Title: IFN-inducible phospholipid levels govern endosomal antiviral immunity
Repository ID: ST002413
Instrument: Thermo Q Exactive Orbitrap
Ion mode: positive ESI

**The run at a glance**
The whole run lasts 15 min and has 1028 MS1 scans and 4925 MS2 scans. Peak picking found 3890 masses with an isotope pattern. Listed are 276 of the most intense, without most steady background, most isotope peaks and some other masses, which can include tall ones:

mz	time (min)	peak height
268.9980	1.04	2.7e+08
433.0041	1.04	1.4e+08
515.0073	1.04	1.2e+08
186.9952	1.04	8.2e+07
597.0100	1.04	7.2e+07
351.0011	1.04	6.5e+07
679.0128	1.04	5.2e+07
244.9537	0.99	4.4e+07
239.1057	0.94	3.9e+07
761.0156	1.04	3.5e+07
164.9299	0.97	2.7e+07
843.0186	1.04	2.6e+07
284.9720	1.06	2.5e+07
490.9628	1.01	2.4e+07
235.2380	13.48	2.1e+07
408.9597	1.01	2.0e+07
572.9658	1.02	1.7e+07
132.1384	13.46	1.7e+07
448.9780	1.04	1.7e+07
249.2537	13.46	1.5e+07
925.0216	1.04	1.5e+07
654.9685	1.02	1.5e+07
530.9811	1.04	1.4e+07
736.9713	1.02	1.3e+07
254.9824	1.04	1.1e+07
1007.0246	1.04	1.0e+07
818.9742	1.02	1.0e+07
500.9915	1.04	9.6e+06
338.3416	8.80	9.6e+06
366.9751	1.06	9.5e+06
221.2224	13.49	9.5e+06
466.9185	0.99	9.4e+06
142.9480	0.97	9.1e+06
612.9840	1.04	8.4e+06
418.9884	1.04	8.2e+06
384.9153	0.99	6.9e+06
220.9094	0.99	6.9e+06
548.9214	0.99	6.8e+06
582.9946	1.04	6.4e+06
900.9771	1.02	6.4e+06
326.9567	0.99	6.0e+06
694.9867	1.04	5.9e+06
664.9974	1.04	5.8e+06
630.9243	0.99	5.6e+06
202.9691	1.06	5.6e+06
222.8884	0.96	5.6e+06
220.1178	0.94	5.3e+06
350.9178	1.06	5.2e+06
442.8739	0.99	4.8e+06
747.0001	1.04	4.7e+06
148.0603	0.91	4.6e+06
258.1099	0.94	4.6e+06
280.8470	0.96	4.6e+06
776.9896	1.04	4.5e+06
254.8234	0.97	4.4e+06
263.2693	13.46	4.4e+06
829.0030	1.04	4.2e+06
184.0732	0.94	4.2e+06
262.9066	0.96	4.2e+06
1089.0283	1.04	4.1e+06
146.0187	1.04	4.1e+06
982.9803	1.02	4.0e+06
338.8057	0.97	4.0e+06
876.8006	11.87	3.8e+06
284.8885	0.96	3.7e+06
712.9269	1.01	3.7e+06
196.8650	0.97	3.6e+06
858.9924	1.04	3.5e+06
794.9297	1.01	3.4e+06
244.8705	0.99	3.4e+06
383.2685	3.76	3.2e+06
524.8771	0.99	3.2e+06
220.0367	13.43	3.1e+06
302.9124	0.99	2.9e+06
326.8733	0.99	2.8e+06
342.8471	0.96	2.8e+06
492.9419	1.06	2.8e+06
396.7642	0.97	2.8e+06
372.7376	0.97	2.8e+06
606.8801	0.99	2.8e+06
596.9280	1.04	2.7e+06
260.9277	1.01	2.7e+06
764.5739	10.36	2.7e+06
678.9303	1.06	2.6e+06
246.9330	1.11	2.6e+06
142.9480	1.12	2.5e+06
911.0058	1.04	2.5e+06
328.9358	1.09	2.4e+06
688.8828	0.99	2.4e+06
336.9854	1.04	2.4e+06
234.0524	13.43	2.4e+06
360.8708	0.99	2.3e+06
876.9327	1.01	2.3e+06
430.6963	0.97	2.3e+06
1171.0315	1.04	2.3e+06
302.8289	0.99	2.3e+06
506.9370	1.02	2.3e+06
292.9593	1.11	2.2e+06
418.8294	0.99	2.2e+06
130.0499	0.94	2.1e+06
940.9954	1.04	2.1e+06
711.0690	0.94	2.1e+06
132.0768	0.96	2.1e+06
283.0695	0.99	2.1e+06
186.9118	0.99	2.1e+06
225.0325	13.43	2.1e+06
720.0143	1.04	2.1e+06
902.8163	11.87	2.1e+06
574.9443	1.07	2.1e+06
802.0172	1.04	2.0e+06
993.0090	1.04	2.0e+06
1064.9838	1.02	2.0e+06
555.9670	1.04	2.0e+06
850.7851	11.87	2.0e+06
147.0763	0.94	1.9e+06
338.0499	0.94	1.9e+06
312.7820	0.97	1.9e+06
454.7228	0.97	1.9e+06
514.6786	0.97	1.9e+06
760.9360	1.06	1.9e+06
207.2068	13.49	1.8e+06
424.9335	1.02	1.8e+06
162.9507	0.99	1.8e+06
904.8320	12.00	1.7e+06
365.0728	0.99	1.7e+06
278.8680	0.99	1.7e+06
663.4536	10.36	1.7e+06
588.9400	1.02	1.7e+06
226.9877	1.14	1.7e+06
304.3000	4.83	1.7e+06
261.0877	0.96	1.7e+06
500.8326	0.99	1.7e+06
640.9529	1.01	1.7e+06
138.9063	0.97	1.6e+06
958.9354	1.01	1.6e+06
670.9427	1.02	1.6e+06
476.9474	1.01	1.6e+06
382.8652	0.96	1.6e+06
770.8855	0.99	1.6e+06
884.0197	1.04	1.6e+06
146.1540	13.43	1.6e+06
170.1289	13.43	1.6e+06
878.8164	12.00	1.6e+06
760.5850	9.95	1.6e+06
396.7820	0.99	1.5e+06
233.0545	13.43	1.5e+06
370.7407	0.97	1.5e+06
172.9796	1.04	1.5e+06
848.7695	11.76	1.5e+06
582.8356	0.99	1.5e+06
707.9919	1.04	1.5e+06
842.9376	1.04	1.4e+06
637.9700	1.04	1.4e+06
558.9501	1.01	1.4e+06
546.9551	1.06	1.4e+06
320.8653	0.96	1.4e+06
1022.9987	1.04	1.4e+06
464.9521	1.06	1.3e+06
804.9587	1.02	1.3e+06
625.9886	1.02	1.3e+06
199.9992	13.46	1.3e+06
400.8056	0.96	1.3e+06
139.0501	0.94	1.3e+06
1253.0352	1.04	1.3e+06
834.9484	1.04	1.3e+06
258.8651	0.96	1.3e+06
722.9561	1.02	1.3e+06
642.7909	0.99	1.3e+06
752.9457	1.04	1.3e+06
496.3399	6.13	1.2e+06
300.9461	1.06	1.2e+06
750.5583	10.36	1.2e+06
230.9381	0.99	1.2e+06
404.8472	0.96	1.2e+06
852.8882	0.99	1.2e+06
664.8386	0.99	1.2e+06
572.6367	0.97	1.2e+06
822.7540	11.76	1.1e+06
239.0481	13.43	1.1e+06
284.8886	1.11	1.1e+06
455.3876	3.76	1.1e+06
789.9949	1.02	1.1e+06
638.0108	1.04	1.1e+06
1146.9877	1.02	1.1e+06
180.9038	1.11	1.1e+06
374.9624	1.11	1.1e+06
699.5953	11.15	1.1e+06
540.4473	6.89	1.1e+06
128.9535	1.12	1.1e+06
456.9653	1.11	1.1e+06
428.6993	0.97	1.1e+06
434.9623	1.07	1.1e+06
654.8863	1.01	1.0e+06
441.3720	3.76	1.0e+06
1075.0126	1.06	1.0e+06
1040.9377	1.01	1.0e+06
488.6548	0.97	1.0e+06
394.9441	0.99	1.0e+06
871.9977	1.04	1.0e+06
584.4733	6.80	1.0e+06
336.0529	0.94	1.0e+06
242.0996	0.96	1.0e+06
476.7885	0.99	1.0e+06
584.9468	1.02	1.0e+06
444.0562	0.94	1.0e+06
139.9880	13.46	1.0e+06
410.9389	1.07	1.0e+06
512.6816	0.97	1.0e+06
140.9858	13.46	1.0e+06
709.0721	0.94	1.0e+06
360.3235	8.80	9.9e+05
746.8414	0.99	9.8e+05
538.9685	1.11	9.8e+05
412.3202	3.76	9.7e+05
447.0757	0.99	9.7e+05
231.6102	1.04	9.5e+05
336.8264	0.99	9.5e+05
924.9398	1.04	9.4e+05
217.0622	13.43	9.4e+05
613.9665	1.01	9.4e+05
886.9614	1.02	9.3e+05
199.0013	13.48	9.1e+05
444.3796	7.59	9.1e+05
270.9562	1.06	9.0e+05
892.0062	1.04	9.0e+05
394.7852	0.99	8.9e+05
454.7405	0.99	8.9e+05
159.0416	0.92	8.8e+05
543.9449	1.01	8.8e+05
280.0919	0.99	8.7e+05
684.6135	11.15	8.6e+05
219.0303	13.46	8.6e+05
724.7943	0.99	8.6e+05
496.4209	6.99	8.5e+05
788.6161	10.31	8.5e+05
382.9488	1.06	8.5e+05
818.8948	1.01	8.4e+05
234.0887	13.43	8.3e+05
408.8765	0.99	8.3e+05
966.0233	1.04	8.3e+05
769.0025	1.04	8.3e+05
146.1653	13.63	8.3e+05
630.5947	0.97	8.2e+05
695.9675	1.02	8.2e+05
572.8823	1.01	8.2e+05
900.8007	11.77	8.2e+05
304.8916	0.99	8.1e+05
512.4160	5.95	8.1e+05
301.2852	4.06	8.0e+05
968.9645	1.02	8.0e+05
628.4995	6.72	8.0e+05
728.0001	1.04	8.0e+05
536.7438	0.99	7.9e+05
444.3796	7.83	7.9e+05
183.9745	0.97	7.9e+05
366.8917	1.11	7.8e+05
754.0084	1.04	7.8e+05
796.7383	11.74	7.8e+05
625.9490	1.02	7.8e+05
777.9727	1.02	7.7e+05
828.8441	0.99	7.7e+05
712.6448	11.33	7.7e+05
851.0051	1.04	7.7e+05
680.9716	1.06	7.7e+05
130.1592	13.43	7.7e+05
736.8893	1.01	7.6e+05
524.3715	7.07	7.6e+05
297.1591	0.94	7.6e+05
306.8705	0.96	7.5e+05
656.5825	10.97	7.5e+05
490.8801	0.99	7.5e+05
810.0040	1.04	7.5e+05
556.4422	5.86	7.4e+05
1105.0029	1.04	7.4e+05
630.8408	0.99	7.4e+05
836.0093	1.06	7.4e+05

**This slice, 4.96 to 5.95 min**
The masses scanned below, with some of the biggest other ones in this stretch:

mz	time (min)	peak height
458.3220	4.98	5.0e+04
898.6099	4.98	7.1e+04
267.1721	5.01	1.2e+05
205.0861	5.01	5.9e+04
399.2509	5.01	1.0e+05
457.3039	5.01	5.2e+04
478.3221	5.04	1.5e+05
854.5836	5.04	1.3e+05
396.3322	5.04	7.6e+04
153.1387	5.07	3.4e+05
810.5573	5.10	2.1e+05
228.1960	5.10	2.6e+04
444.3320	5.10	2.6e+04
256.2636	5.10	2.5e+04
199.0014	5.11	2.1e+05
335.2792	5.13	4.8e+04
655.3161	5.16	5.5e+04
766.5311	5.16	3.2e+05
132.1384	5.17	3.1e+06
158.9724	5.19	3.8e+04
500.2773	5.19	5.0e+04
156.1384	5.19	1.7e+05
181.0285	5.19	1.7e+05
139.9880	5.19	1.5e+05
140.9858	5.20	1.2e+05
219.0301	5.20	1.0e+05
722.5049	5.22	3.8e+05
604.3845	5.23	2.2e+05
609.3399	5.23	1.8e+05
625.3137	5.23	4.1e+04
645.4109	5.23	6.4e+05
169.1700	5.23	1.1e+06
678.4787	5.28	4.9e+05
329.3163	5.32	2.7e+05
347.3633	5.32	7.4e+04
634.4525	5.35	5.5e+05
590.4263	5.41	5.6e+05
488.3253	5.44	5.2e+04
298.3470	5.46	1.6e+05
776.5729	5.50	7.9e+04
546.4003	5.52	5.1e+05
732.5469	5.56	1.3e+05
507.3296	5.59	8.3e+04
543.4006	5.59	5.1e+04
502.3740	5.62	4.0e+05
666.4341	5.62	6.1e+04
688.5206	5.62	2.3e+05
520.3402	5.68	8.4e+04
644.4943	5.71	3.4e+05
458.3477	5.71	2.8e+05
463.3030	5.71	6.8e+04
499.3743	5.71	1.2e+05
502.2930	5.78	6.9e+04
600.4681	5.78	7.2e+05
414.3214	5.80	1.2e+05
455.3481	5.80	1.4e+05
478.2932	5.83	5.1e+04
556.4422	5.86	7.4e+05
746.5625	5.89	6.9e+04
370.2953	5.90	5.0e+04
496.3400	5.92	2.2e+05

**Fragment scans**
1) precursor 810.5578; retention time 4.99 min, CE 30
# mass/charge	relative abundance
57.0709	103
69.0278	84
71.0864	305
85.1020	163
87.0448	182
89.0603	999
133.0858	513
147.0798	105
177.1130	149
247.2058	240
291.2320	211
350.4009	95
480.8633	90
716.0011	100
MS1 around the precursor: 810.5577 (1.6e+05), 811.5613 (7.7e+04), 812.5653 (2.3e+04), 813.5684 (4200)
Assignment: Peaks explained: 133.0858 C6H13O3+, 89.0603 C4H9O2+. Likely formula C41H76O14 ([M+NH4]+, ion C41H80NO14+). Likely class: Phenol ethers.
Candidates for C41H76O14 [M+NH4]+, with the chance of each:
  CCCCCCCCCc1ccc(OCCOCCOCCOCCOCCOCCOCCOCCOCCOCCOCCOCCOCCO)cc1: 0.46
  CCCCCCC(C)(C)c1ccc(OCCOCCOCCOCCOCCOCCOCCOCCOCCOCCOCCOCCOCCO)cc1: 0.07
  CCC(C)CCC(CC)c1ccc(OCCOCCOCCOCCOCCOCCOCCOCCOCCOCCOCCOCCOCCO)cc1: 0.05
  CCCCCC(C)(CC)c1ccc(OCCOCCOCCOCCOCCOCCOCCOCCOCCOCCOCCOCCOCCO)cc1: 0.04
  something else: 0.38

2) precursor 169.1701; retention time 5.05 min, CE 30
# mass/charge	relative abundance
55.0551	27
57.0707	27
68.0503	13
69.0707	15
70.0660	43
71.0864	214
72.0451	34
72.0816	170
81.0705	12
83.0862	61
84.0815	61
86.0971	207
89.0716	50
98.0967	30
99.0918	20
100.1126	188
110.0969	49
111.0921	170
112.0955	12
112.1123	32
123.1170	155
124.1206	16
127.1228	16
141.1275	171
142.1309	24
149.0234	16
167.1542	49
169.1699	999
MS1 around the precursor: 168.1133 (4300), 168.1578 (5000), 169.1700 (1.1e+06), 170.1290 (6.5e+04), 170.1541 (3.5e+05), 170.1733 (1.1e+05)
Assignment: Mass differences fit C3H9N to 110.0969. Fragments: 123.1170 C9H15+, 111.0921 C6H11N2+, 100.1126 C6H14N+, 86.0971 C5H12N+, 72.0816 C4H10N+, 71.0864 C5H11+. Tentative composition C10H21N2+.

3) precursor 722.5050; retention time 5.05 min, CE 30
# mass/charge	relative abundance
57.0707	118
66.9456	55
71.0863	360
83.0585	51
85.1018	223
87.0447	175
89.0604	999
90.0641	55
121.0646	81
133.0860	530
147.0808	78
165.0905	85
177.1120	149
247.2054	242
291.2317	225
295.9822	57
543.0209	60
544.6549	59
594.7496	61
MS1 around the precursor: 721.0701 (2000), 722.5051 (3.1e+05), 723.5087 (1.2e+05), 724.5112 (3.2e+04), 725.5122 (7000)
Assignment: Tentatively CCCCCCCCCc1ccc(OCCOCCOCCOCCOCCOCCOCCOCCOCCOCCOCCO)cc1 or a related isomer (C37H68O12, [M+NH4]+). Likely class: Phenol ethers.
Candidates for C37H68O12 [M+NH4]+, with the chance of each:
  CCCCCCCCCc1ccc(OCCOCCOCCOCCOCCOCCOCCOCCOCCOCCOCCO)cc1: 0.37
  CCCCCCC(C)(C)c1ccc(OCCOCCOCCOCCOCCOCCOCCOCCOCCOCCOCCO)cc1: 0.11
  CCC(C)CCC(CC)c1ccc(OCCOCCOCCOCCOCCOCCOCCOCCOCCOCCOCCO)cc1: 0.06
  something else: 0.46

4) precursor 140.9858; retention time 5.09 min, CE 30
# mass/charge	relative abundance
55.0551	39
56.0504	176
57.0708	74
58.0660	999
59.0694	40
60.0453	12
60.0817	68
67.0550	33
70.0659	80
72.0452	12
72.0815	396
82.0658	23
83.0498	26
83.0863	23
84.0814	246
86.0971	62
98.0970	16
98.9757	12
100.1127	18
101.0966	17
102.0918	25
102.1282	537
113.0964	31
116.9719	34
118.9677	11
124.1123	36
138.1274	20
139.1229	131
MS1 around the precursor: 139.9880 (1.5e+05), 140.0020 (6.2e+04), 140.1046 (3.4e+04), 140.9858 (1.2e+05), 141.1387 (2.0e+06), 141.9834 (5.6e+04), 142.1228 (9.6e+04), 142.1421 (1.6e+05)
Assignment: Formula: undetermined. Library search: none. The spectrum may be mixed.

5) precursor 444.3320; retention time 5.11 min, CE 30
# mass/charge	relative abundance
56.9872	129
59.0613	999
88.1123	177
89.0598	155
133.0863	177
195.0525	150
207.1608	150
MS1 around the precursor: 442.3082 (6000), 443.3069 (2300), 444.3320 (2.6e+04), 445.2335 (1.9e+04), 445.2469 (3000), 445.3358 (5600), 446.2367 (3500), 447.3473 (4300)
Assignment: Low-mass fragments fit 133.0863 C6H13O3+, 89.0598 C4H9O2+, 88.1123 C5H14N+. Commonly read as 133.0863 (polyethylene glycol unit), 89.0598 (polyethylene glycol unit), though other structures fit. Formula: undetermined. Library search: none.

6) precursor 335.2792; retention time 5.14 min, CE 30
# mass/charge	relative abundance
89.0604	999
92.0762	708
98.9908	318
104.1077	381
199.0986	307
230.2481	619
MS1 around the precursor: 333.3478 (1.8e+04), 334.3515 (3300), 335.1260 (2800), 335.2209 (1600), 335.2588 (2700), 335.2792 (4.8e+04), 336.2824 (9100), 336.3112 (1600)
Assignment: Tentative composition C18H39O5+. Much of the strong signal is not assigned to this ion.

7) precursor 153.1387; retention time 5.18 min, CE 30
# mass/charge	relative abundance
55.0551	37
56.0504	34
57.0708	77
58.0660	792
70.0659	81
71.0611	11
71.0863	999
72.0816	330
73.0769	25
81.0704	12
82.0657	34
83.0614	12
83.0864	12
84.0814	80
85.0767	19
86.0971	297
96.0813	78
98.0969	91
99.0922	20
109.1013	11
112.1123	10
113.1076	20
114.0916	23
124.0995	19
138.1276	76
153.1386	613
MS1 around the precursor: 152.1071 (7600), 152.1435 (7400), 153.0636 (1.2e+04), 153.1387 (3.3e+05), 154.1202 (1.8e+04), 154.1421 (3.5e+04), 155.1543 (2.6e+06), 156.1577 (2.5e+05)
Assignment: The ion is C9H17N2+.

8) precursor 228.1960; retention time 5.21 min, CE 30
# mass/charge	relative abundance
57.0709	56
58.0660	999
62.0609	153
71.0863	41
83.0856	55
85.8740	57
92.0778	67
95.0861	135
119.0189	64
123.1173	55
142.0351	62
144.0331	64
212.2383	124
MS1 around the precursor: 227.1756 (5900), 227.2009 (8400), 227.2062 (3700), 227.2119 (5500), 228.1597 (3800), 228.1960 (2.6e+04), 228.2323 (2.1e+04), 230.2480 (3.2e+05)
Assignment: The ion is C13H26NO2+.

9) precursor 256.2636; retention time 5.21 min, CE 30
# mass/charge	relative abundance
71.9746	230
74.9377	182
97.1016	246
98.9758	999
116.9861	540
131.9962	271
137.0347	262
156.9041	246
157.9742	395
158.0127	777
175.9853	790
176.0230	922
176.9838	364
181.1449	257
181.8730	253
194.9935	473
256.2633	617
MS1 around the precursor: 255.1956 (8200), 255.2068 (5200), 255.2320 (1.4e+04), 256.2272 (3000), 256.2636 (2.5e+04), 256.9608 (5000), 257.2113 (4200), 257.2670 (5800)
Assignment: The ion is C16H34NO+. Another ion of the same compound would help confirm this. Much of the strong signal is not assigned to this ion.

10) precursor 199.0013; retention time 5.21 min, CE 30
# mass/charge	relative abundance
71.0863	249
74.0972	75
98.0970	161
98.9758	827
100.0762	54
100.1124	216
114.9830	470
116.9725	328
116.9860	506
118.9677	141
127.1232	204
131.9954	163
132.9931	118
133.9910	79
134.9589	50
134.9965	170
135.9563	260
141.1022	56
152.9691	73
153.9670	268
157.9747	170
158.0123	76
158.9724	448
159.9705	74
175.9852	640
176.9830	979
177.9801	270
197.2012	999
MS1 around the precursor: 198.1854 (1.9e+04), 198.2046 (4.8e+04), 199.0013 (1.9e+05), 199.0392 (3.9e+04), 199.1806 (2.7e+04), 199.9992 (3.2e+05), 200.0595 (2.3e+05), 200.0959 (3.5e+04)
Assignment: Reads as inorganic or metal-containing ion. A better scan would help confirm this.

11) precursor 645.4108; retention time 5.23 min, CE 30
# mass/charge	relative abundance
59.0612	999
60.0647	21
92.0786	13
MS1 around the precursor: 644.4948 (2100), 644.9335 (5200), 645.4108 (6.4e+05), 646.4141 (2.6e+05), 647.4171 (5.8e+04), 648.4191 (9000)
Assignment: Tentative composition C36H57N2O8+. Another ion of the same compound would help confirm this.

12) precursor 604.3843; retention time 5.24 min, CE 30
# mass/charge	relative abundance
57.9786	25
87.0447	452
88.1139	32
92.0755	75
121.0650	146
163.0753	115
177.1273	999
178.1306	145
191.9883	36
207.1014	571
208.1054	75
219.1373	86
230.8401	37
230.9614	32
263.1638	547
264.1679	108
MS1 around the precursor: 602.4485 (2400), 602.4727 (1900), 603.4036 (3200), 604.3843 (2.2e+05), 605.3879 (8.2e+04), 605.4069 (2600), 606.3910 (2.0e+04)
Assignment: Low-mass fragments fit 121.0650 C8H9O+, 87.0447 C4H7O2+. Formula: undetermined. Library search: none.

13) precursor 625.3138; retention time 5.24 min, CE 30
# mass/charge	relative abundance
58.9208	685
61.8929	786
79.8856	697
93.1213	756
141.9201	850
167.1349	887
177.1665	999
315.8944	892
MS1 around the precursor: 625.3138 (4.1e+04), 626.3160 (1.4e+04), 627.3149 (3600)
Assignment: The ion is C34H50KO8+. Another ion of the same compound would help confirm this. Much of the strong signal is not assigned to this ion.

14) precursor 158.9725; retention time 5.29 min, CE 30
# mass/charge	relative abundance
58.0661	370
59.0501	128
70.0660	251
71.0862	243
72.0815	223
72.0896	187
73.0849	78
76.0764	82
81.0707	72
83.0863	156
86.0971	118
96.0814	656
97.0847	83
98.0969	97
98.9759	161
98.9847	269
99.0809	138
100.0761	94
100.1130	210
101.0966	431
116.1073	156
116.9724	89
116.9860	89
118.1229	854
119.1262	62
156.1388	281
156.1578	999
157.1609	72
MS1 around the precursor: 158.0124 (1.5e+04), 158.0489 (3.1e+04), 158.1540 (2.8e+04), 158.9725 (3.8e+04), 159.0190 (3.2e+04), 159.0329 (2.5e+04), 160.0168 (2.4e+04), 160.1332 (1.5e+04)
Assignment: Formula: undetermined. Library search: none. The spectrum may be mixed.

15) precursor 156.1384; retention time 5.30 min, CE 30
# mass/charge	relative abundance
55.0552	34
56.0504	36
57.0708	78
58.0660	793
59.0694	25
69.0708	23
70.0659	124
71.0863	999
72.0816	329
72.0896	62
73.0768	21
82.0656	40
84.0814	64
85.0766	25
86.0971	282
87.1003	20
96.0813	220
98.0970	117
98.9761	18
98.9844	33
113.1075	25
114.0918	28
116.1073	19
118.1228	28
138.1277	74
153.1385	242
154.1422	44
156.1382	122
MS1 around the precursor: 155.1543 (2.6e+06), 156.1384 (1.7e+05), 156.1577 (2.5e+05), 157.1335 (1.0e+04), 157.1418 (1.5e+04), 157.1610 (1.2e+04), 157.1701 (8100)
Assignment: Assigned product ions: 96.0813 C6H10N+, 86.0971 C5H12N+, 72.0816 C4H10N+, 71.0863 C5H11+, 70.0659 C4H8N+, 58.0660 C3H8N+. Likely formula C9H17NO ([M+H]+, ion C9H18NO+).

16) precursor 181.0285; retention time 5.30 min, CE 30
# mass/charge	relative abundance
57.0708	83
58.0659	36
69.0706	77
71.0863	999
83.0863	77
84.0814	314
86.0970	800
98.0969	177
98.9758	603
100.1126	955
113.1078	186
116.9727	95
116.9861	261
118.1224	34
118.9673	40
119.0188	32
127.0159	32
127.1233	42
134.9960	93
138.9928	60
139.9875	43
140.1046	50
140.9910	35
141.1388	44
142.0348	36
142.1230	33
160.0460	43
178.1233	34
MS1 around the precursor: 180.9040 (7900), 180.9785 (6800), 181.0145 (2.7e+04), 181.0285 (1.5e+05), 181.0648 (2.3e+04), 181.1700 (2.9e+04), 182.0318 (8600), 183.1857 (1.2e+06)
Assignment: Low-mass fragments fit 69.0706 C5H9+. Formula: undetermined. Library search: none.

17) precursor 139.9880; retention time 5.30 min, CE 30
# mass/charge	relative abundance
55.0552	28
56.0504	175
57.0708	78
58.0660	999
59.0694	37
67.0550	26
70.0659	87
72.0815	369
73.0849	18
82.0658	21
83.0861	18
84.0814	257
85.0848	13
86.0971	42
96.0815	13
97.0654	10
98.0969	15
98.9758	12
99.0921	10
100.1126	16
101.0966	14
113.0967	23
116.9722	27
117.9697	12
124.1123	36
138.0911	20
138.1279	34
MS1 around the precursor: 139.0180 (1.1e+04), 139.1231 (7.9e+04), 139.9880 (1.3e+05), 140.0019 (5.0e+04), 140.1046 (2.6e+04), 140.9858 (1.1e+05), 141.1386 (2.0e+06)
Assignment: Formula: undetermined. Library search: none.

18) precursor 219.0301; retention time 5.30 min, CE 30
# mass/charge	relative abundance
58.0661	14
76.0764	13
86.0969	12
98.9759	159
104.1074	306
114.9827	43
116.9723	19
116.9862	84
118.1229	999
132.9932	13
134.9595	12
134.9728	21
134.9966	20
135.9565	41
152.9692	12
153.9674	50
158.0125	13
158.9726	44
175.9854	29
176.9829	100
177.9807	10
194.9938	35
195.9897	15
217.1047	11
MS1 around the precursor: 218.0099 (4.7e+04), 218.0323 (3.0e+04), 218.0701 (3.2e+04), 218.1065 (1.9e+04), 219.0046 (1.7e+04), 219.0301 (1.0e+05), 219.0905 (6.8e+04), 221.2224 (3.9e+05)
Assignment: Formula: undetermined. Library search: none. The spectrum may be mixed.

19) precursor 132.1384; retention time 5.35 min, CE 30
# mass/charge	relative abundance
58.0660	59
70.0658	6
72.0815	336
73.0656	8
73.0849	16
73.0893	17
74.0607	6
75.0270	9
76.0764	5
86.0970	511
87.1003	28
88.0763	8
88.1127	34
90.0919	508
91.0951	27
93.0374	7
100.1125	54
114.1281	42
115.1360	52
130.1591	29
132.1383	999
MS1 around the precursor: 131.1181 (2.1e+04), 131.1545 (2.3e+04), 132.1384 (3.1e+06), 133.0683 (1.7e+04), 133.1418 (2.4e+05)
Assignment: The ion is C7H18NO+. Likely class: Organonitrogen compounds.

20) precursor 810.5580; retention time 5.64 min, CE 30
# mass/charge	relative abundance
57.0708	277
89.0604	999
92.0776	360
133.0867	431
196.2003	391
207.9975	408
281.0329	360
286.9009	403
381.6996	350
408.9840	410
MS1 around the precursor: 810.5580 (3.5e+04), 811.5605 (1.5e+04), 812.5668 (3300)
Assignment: The ion is C41H80NO14+. A better scan would help confirm this.

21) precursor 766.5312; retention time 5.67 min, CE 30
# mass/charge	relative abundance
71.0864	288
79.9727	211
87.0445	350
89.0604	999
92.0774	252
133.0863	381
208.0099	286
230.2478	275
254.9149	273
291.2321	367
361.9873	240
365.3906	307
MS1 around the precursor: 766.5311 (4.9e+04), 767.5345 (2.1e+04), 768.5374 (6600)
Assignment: Assigned product ions: 291.2321 C19H31O2+, 133.0863 C6H13O3+, 89.0604 C4H9O2+. Tentative composition C39H76NO13+.

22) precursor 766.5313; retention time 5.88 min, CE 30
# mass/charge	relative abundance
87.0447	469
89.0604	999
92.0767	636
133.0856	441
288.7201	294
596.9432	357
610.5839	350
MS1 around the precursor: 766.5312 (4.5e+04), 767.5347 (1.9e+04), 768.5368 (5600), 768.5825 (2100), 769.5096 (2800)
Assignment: Likely formula C39H72O13 ([M+NH4]+, ion C39H76NO13+). A better scan would help confirm this.
Candidates for C39H72O13 [M+NH4]+, with the chance of each:
  CCCCCCCCCc1ccc(OCCOCCOCCOCCOCCOCCOCCOCCOCCOCCOCCOCCO)cc1: 0.20
  something else: 0.80

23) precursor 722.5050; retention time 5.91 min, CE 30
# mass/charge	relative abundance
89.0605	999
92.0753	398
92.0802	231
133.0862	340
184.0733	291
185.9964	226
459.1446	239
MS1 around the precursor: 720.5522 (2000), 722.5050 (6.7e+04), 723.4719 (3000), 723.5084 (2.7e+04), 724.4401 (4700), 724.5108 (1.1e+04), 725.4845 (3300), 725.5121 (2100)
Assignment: Tentative composition C37H72NO12+. A better scan would help confirm this.
Candidates for C37H68O12 [M+NH4]+, with the chance of each:
  CCCCCCCCCc1ccc(OCCOCCOCCOCCOCCOCCOCCOCCOCCOCCOCCO)cc1: 0.26
  something else: 0.74

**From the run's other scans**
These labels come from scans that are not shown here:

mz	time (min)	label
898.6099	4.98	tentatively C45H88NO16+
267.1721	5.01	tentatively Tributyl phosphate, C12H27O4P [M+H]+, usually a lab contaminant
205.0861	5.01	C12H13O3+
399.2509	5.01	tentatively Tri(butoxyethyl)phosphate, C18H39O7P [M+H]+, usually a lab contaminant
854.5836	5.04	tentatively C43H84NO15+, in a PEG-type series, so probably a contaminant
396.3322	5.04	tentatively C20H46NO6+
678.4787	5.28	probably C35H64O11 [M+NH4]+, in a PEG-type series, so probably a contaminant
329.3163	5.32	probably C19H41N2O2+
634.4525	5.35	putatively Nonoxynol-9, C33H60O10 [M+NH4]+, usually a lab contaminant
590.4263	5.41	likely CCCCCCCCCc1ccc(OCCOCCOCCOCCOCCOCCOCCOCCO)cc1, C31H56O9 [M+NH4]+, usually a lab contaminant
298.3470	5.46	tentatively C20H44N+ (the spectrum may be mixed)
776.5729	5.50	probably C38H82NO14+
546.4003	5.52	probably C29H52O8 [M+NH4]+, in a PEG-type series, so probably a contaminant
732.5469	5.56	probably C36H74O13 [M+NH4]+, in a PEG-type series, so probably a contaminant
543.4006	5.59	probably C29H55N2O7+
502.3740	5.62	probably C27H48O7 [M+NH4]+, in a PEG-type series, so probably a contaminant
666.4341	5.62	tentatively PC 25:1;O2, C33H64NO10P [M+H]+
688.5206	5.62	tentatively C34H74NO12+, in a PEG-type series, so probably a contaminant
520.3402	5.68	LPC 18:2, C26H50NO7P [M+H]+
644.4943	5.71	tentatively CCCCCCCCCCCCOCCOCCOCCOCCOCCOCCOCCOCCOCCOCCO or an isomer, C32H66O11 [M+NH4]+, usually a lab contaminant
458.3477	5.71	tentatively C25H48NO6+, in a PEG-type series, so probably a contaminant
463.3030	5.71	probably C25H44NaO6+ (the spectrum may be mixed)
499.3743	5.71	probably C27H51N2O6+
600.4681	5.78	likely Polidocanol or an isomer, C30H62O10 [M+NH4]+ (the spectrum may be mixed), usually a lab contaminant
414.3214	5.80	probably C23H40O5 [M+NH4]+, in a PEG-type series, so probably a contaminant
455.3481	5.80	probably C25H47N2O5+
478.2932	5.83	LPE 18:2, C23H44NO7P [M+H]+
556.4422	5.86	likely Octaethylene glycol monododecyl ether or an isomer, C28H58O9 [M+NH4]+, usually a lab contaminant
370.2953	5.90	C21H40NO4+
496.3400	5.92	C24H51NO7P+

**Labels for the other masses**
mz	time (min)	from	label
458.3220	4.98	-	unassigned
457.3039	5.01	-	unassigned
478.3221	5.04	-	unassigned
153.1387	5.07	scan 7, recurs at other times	C9H17N2+ (perhaps background, or a peak's tail)
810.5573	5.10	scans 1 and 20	probably C41H76O14 [M+NH4]+, in a PEG-type series, so probably a contaminant
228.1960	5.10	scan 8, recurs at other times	C13H26NO2+ (perhaps background, or a peak's tail)
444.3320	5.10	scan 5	unassigned
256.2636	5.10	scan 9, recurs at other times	probably C16H34NO+ (the spectrum may be mixed) (perhaps background, or a peak's tail)
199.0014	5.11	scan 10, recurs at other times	probably an inorganic or metal-containing ion (perhaps background, or a peak's tail)
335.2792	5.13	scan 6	tentatively C18H39O5+ (the spectrum may be mixed)
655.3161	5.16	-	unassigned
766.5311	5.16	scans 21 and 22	probably C39H72O13 [M+NH4]+, in a PEG-type series, so probably a contaminant
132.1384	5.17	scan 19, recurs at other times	C7H18NO+ (perhaps background, or a peak's tail)
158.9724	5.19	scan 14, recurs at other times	unassigned (perhaps background, or a peak's tail)
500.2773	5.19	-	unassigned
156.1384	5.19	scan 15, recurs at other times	probably C9H17NO [M+H]+ (perhaps background, or a peak's tail)
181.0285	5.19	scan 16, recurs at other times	unassigned (perhaps background, or a peak's tail)
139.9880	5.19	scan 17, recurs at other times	unassigned (perhaps background, or a peak's tail)
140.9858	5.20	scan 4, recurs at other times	unassigned (perhaps background, or a peak's tail)
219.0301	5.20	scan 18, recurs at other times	unassigned (perhaps background, or a peak's tail)
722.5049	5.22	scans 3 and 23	tentatively CCCCCCCCCc1ccc(OCCOCCOCCOCCOCCOCCOCCOCCOCCOCCOCCO)cc1 or an isomer, C37H68O12 [M+NH4]+, usually a lab contaminant
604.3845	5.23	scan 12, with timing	probably [M+NH4]+ of the molecule that gives 625.3137 (C34H50O8)
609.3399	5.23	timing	probably [M+Na]+ of the molecule that gives 625.3137 (C34H50O8)
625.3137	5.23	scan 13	probably C34H50KO8+ (the spectrum may be mixed), which with 609.3399 and 604.3845 fits [M+K]+ of C34H50O8
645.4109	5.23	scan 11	tentatively C36H57N2O8+
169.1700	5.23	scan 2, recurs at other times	tentatively C10H21N2+ (perhaps background, or a peak's tail)
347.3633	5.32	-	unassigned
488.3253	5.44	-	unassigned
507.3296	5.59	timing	probably [M+Na]+ of the molecule that gives 502.3740 (C27H48O7), in a PEG-type series, so probably a contaminant
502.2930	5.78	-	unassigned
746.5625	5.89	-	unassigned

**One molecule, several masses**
- At 5.23 min, 3 masses probably come from one molecule, C34H50O8: 625.3137 [M+K]+, 609.3399 [M+Na]+ and 604.3845 [M+NH4]+.
- At 5.62 min, 2 masses probably come from one molecule, C27H48O7, in a PEG-type series, so probably a contaminant: 502.3740 [M+NH4]+ and 507.3296 [M+Na]+.